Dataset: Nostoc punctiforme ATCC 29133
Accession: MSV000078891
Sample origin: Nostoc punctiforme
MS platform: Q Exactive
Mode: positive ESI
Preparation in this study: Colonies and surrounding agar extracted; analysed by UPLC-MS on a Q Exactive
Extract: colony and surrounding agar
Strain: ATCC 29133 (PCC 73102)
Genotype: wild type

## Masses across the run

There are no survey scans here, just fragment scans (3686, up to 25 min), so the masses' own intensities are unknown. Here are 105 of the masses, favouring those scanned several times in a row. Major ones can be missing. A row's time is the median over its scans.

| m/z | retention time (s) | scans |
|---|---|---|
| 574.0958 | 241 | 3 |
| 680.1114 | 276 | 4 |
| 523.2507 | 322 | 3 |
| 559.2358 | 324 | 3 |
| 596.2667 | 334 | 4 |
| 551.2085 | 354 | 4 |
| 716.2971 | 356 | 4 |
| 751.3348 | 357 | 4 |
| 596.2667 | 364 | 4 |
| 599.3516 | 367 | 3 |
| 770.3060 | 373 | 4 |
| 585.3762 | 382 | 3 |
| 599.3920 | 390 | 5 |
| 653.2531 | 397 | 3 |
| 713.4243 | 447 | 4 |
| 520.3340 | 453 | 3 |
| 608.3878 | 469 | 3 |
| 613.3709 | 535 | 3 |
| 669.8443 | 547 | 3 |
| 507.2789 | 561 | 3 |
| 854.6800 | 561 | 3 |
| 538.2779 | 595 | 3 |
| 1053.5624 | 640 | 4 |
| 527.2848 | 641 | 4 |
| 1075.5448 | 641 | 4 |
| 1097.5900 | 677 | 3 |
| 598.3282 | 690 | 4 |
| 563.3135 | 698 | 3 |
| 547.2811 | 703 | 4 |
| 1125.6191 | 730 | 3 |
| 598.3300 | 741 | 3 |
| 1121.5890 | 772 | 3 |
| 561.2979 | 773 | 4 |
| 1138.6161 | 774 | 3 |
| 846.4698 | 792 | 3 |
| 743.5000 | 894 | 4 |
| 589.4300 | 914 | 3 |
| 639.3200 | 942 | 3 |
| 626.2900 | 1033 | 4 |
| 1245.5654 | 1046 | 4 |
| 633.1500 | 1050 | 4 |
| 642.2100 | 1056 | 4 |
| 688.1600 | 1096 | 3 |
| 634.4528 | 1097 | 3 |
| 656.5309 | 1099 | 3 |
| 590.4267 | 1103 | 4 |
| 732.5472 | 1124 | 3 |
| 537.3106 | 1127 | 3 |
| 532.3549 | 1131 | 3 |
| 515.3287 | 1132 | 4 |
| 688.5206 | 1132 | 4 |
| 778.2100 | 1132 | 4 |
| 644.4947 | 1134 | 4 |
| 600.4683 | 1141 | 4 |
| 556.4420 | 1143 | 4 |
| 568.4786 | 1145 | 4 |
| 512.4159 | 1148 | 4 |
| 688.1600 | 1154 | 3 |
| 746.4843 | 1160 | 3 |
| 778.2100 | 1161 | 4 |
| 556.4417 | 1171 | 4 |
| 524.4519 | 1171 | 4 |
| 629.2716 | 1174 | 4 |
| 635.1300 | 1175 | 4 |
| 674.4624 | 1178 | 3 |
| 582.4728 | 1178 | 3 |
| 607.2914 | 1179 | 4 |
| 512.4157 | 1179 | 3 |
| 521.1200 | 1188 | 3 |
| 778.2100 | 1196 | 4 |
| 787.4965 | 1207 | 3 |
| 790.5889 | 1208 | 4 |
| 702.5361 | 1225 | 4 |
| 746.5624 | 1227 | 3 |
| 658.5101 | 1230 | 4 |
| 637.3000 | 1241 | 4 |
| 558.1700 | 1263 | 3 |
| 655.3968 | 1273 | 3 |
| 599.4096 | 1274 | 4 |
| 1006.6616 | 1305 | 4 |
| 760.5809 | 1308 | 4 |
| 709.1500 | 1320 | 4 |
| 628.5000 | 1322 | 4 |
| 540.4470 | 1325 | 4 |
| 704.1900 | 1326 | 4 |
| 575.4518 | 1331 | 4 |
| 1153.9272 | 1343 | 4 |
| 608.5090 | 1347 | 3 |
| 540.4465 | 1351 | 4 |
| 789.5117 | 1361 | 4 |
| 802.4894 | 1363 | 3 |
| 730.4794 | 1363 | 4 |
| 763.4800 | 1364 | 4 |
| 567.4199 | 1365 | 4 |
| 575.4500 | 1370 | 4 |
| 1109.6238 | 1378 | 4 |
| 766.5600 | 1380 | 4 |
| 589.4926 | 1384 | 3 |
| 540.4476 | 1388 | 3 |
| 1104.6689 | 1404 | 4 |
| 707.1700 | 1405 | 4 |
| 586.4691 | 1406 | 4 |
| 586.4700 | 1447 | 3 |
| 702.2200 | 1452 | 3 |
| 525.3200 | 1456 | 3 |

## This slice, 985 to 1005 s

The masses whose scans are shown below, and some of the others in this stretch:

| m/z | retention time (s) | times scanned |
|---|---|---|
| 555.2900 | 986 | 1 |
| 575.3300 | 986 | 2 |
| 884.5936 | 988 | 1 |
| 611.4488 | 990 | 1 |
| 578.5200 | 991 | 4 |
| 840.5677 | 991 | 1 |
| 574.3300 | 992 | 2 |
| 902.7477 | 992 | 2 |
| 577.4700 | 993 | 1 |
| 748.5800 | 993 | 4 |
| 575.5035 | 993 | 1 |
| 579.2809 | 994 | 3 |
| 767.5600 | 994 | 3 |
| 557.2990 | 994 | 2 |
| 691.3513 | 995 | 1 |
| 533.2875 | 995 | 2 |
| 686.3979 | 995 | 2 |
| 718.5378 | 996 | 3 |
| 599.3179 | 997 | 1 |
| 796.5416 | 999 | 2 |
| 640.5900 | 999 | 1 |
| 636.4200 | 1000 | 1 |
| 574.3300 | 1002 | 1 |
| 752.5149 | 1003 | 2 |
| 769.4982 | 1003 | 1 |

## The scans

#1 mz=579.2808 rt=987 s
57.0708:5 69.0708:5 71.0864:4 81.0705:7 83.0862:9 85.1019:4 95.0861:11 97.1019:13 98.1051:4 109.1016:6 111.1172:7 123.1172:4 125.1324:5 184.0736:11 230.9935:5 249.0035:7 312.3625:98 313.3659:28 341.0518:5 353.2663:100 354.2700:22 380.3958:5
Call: Probably SQMG 16:0, C25H48O11S, as [M+Na]+. Much of the strong signal is not assigned to this ion.

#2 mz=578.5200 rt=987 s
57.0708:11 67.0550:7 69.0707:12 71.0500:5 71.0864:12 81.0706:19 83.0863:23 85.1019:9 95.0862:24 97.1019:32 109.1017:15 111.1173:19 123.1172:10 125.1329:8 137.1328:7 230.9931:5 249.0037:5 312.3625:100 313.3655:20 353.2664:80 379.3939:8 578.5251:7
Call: By mass alone: 137.1328 C10H17+, 125.1329 C9H17+, 123.1172 C9H15+, 111.1173 C8H15+, 109.1017 C8H13+, 97.1019 C7H13+, 95.0862 C7H11+, 85.1019 C6H13+, 83.0863 C6H11+, 81.0706 C6H9+, 71.0864 C5H11+, 69.0707 C5H9+, 67.0550 C5H7+, 57.0708 C4H9+. No confident formula. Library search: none.

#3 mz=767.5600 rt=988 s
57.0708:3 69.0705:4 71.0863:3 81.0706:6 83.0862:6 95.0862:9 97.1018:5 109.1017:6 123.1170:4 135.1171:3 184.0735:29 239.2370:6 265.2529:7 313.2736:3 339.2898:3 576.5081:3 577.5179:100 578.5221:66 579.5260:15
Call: By mass alone: 109.1017 C8H13+, 97.1018 C7H13+, 95.0862 C7H11+, 83.0862 C6H11+, 81.0706 C6H9+. No confident formula. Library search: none.

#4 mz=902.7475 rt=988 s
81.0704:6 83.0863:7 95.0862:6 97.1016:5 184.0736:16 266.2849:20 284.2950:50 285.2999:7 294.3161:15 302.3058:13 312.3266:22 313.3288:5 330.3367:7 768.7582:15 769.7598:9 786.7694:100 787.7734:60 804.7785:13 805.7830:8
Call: By mass alone: 95.0862 C7H11+, 83.0863 C6H11+, 81.0704 C6H9+. No confident formula. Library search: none.

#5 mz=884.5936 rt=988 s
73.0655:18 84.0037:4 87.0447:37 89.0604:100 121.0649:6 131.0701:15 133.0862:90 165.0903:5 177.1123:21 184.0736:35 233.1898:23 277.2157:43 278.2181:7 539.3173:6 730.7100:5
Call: By mass alone: 89.0604 C4H9O2+, 87.0447 C4H7O2+, 73.0655 C4H9O+. Often a marker: 89.0604 (polyethylene glycol unit); isomers are possible. No confident formula. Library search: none.

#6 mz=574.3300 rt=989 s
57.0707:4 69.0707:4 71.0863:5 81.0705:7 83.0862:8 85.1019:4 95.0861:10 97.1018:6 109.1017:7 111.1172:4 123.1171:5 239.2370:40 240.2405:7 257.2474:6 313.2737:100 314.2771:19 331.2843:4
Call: A weak lead: SQMG 16:0, C25H48O11S, [M+NH4]+.
Assigned peaks:
  71.0863 = C5H11+
  81.0705 = C6H9+
  83.0862 = C6H11+
  95.0861 = C7H11+
  97.1018 = C7H13+
  109.1017 = C8H13+
  123.1171 = C9H15+
  239.2370 = C16H31O+
  257.2474 = C16H33O2+
  313.2737 = C19H37O3+

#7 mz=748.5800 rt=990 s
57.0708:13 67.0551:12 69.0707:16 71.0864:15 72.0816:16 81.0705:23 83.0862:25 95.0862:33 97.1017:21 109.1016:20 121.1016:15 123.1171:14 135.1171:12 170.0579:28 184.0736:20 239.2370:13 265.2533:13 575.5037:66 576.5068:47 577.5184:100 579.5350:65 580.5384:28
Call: By mass alone: 135.1171 C10H15+, 123.1171 C9H15+, 121.1016 C9H13+, 109.1016 C8H13+, 97.1017 C7H13+, 95.0862 C7H11+, 83.0862 C6H11+, 81.0705 C6H9+, 72.0816 C4H10N+, 71.0864 C5H11+, 69.0707 C5H9+, 67.0551 C5H7+, 57.0708 C4H9+. No confident formula. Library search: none.

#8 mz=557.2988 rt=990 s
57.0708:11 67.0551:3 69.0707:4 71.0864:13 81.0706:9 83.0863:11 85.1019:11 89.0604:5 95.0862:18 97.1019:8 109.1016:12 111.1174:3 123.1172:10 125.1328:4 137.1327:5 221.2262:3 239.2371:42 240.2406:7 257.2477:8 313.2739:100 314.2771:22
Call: Comes out with scan 1, and together they fit one molecule, C25H48O11S, as [M+Na]+ there and [M+H]+ here. A weak lead: SQMG 16:0, C25H48O11S, [M+H]+.
Assigned peaks:
  57.0708 = C4H9+
  71.0864 = C5H11+
  81.0706 = C6H9+
  83.0863 = C6H11+
  85.1019 = C6H13+
  89.0604 = C4H9O2+
  95.0862 = C7H11+
  97.1019 = C7H13+
  109.1016 = C8H13+
  123.1172 = C9H15+
  137.1327 = C10H17+
  239.2371 = C16H31O+
  257.2477 = C16H33O2+
  313.2739 = C19H37O3+

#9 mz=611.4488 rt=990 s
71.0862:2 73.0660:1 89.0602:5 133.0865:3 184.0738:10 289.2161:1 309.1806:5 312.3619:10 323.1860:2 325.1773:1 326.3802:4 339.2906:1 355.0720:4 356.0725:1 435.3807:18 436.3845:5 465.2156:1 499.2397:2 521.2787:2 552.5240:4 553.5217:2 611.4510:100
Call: By mass alone: 89.0602 C4H9O2+, 71.0862 C5H11+. Often a marker: 89.0602 (polyethylene glycol unit); isomers are possible. No confident formula. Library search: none.

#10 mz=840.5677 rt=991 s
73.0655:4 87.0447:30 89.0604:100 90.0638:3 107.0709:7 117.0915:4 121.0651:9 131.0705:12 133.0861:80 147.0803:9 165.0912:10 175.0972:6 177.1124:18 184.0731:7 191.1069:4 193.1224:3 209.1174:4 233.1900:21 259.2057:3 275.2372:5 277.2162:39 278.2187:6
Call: C42H82NO15+; most likely C42H78O15 as [M+NH4]+. No structure assigned.
Assigned peaks:
  73.0655 = C4H9O+
  87.0447 = C4H7O2+
  89.0604 = C4H9O2+
  107.0709 = C4H11O3+
  121.0651 = C8H9O+
  131.0705 = C6H11O3+
  133.0861 = C6H13O3+
  147.0803 = C10H11O+
  165.0912 = C10H13O2+
  175.0972 = C8H15O4+
  177.1124 = C8H17O4+
  191.1069 = C12H15O2+
  233.1900 = C16H25O+
  275.2372 = C19H31O+
  277.2162 = C18H29O2+

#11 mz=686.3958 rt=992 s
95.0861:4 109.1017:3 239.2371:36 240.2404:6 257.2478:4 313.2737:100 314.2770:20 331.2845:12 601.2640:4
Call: Best ion formula, uncertain: C31H60NO15+.
Assigned peaks:
  95.0861 = C7H11+
  239.2371 = C16H31O+
  257.2478 = C16H33O2+
  313.2737 = C19H37O3+
  331.2845 = C19H39O4+

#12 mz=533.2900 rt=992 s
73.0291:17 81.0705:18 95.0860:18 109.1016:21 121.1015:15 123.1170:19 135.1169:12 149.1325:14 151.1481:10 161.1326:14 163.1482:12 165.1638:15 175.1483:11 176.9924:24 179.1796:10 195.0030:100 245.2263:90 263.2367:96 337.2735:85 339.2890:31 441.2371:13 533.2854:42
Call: By mass alone: 165.1638 C12H21+, 163.1482 C12H19+, 161.1326 C12H17+, 151.1481 C11H19+, 149.1325 C11H17+, 135.1169 C10H15+, 123.1170 C9H15+, 121.1015 C9H13+, 109.1016 C8H13+, 95.0860 C7H11+, 81.0705 C6H9+, 73.0291 C3H5O2+. No confident formula. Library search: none.

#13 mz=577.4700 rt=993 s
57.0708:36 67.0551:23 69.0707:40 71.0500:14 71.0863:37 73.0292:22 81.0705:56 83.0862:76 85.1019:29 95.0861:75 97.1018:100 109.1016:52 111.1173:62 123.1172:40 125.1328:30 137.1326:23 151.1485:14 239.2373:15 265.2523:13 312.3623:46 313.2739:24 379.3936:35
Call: [M+H]+ of C32H64O8; probably CC(O)CCCCCCCCCCCCCCCCCCCCCC(O)CCOC1OC(CO)C(O)C(O)C1O or a near isomer. Class: Fatty Acyls.
Structure candidates for C32H64O8 [M+H]+, most likely first:
  CC(O)CCCCCCCCCCCCCCCCCCCCCC(O)CCOC1OC(CO)C(O)C(O)C1O 0.37
  something else 0.63
Assigned peaks:
  57.0708 = C4H9+
  67.0551 = C5H7+
  69.0707 = C5H9+
  71.0500 = C4H7O+
  71.0863 = C5H11+
  73.0292 = C3H5O2+
  81.0705 = C6H9+
  83.0862 = C6H11+
  85.1019 = C6H13+
  95.0861 = C7H11+
  97.1018 = C7H13+
  109.1016 = C8H13+
  111.1173 = C8H15+
  123.1172 = C9H15+
  125.1328 = C9H17+
  137.1326 = C10H17+
  151.1485 = C11H19+
  239.2373 = C16H31O+
  313.2739 = C19H37O3+
  379.3936 = C26H51O+ (C6H14O7 lost)

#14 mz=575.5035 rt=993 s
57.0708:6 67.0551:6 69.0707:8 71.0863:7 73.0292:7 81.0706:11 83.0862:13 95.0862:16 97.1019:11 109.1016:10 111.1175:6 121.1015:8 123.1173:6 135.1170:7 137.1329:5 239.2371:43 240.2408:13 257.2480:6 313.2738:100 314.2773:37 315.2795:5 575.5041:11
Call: Best ion formula, uncertain: C37H67O4+.
Assigned peaks:
  57.0708 = C4H9+
  67.0551 = C5H7+
  69.0707 = C5H9+
  71.0863 = C5H11+
  73.0292 = C3H5O2+
  81.0706 = C6H9+
  83.0862 = C6H11+
  95.0862 = C7H11+
  97.1019 = C7H13+
  109.1016 = C8H13+
  111.1175 = C8H15+
  121.1015 = C9H13+
  123.1173 = C9H15+
  135.1170 = C10H15+
  137.1329 = C10H17+
  239.2371 = C16H31O+
  257.2480 = C16H33O2+
  313.2738 = C19H37O3+
  575.5041 = C37H67O4+ (precursor)

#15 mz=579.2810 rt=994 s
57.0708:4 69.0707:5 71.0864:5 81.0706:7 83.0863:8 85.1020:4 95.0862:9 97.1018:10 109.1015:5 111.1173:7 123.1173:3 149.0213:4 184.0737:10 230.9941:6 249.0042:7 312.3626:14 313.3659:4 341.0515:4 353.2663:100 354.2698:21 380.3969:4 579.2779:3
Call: Probably SQMG 16:0, C25H48O11S, as [M+Na]+.
Assigned peaks:
  69.0707 = C5H9+
  71.0864 = C5H11+
  81.0706 = C6H9+
  83.0863 = C6H11+
  85.1020 = C6H13+
  95.0862 = C7H11+
  97.1018 = C7H13+
  109.1015 = C8H13+
  111.1173 = C8H15+
  341.0515 = C9H18NaO10S+
  353.2663 = C19H38NaO4+
  579.2779 = C25H48NaO11S+ (precursor)

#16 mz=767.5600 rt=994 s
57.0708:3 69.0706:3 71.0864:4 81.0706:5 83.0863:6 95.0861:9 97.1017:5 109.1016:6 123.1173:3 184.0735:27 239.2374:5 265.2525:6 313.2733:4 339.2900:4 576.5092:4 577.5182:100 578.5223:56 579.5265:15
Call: By mass alone: 109.1016 C8H13+, 95.0861 C7H11+, 83.0863 C6H11+, 81.0706 C6H9+. No confident formula. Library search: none.

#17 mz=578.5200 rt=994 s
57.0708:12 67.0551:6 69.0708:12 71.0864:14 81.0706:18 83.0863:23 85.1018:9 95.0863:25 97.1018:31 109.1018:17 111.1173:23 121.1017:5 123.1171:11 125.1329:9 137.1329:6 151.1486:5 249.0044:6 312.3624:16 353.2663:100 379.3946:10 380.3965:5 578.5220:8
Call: By mass alone: 137.1329 C10H17+, 125.1329 C9H17+, 123.1171 C9H15+, 121.1017 C9H13+, 111.1173 C8H15+, 109.1018 C8H13+, 97.1018 C7H13+, 95.0863 C7H11+, 85.1018 C6H13+, 83.0863 C6H11+, 81.0706 C6H9+, 71.0864 C5H11+, 69.0708 C5H9+, 67.0551 C5H7+, 57.0708 C4H9+. No confident formula. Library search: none.

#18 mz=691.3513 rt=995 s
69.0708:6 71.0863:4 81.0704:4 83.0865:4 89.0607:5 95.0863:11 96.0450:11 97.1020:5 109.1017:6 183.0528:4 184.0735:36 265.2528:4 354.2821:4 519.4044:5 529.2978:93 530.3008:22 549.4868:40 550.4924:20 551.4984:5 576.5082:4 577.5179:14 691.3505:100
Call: Losses from the precursor: C6H10O5 to 529.2978. By mass alone: 109.1017 C8H13+, 97.1020 C7H13+, 96.0450 C5H6NO+, 95.0863 C7H11+, 89.0607 C4H9O2+, 69.0708 C5H9+. No confident formula. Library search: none.

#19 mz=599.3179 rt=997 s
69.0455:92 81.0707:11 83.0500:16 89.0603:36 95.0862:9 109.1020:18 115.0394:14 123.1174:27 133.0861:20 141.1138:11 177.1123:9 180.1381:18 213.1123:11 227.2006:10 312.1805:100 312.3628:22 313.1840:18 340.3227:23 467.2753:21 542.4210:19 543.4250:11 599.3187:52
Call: Losses from the precursor: C5H8O4 to 467.2753. By mass alone: 141.1138 C6H13N4+, 123.1174 C9H15+, 115.0394 C5H7O3+, 109.1020 C8H13+, 95.0862 C7H11+, 89.0603 C4H9O2+, 83.0500 C5H7O+, 81.0707 C6H9+, 69.0455 C3H5N2+. Often a marker: 89.0603 (polyethylene glycol unit); isomers are possible. Candidate ion formulas, none certain: C29H47N2O11+ 0.09. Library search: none.

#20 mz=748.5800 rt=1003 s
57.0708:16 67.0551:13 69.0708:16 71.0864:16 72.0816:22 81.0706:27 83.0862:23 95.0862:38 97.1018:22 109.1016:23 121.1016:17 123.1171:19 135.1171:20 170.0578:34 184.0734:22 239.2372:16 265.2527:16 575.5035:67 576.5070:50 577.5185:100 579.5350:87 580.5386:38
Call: By mass alone: 135.1171 C10H15+, 123.1171 C9H15+, 121.1016 C9H13+, 109.1016 C8H13+, 97.1018 C7H13+, 95.0862 C7H11+, 83.0862 C6H11+, 81.0706 C6H9+, 72.0816 C4H10N+, 71.0864 C5H11+, 69.0708 C5H9+, 67.0551 C5H7+, 57.0708 C4H9+. No confident formula. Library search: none.

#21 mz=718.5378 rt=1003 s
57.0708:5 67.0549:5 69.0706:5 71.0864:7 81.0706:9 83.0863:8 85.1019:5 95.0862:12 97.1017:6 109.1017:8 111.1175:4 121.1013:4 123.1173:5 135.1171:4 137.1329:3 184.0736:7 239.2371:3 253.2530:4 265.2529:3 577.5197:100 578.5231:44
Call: Best ion formula, uncertain: C39H77NO8P+. Class: Glycerophospholipids. A better scan would help confirm this.
Assigned peaks:
  57.0708 = C4H9+
  67.0549 = C5H7+
  69.0706 = C5H9+
  71.0864 = C5H11+
  81.0706 = C6H9+
  83.0863 = C6H11+
  85.1019 = C6H13+
  95.0862 = C7H11+
  97.1017 = C7H13+
  109.1017 = C8H13+
  121.1013 = C9H13+
  123.1173 = C9H15+
  184.0736 = C5H15NO4P+
  577.5197 = C37H69O4+ (C2H8NO4P lost)

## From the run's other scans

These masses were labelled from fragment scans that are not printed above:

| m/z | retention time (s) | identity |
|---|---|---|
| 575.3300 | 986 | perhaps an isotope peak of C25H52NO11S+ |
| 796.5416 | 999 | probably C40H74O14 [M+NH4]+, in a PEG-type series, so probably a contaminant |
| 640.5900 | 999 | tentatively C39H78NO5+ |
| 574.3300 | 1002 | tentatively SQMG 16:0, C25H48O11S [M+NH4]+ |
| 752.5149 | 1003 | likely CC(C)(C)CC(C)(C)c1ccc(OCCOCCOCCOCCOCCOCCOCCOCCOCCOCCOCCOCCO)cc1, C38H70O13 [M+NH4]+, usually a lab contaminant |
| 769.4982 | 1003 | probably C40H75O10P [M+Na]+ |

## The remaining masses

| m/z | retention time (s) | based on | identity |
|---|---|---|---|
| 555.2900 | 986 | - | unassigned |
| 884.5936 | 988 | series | probably an ethoxylated polymer, in a series 44.026 Da apart in neutral mass |
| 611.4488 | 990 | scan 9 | unassigned |
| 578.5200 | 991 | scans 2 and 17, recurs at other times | unassigned (perhaps background, or a peak's tail) |
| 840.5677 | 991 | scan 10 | probably C42H78O15 [M+NH4]+, in a PEG-type series, so probably a contaminant |
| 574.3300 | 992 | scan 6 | tentatively SQMG 16:0, C25H48O11S [M+NH4]+ |
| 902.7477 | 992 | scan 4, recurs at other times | unassigned (perhaps background, or a peak's tail) |
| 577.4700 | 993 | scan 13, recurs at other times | likely CC(O)CCCCCCCCCCCCCCCCCCCCCC(O)CCOC1OC(CO)C(O)C(O)C1O or an isomer, C32H64O8 [M+H]+ (perhaps background, or a peak's tail) |
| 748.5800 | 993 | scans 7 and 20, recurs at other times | unassigned (perhaps background, or a peak's tail) |
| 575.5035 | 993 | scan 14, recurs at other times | tentatively C37H67O4+ (perhaps background, or a peak's tail) |
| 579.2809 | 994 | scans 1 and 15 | likely SQMG 16:0, C25H48O11S [M+Na]+ (the spectrum may be mixed) |
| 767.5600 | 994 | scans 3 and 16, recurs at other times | unassigned (perhaps background, or a peak's tail) |
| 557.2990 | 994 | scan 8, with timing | probably [M+H]+ of the molecule that gives 579.2809 (likely SQMG 16:0) |
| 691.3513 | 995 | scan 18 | unassigned |
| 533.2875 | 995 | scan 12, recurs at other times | unassigned (perhaps background, or a peak's tail) |
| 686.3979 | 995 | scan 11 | tentatively C31H60NO15+ |
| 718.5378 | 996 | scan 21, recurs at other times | tentatively C39H77NO8P+ (perhaps background, or a peak's tail) |
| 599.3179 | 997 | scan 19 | unassigned |
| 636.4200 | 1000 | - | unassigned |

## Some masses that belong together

- At 994 s, 2 masses probably come from one molecule, likely SQMG 16:0 (C25H48O11S): 579.2809 [M+Na]+ and 557.2990 [M+H]+.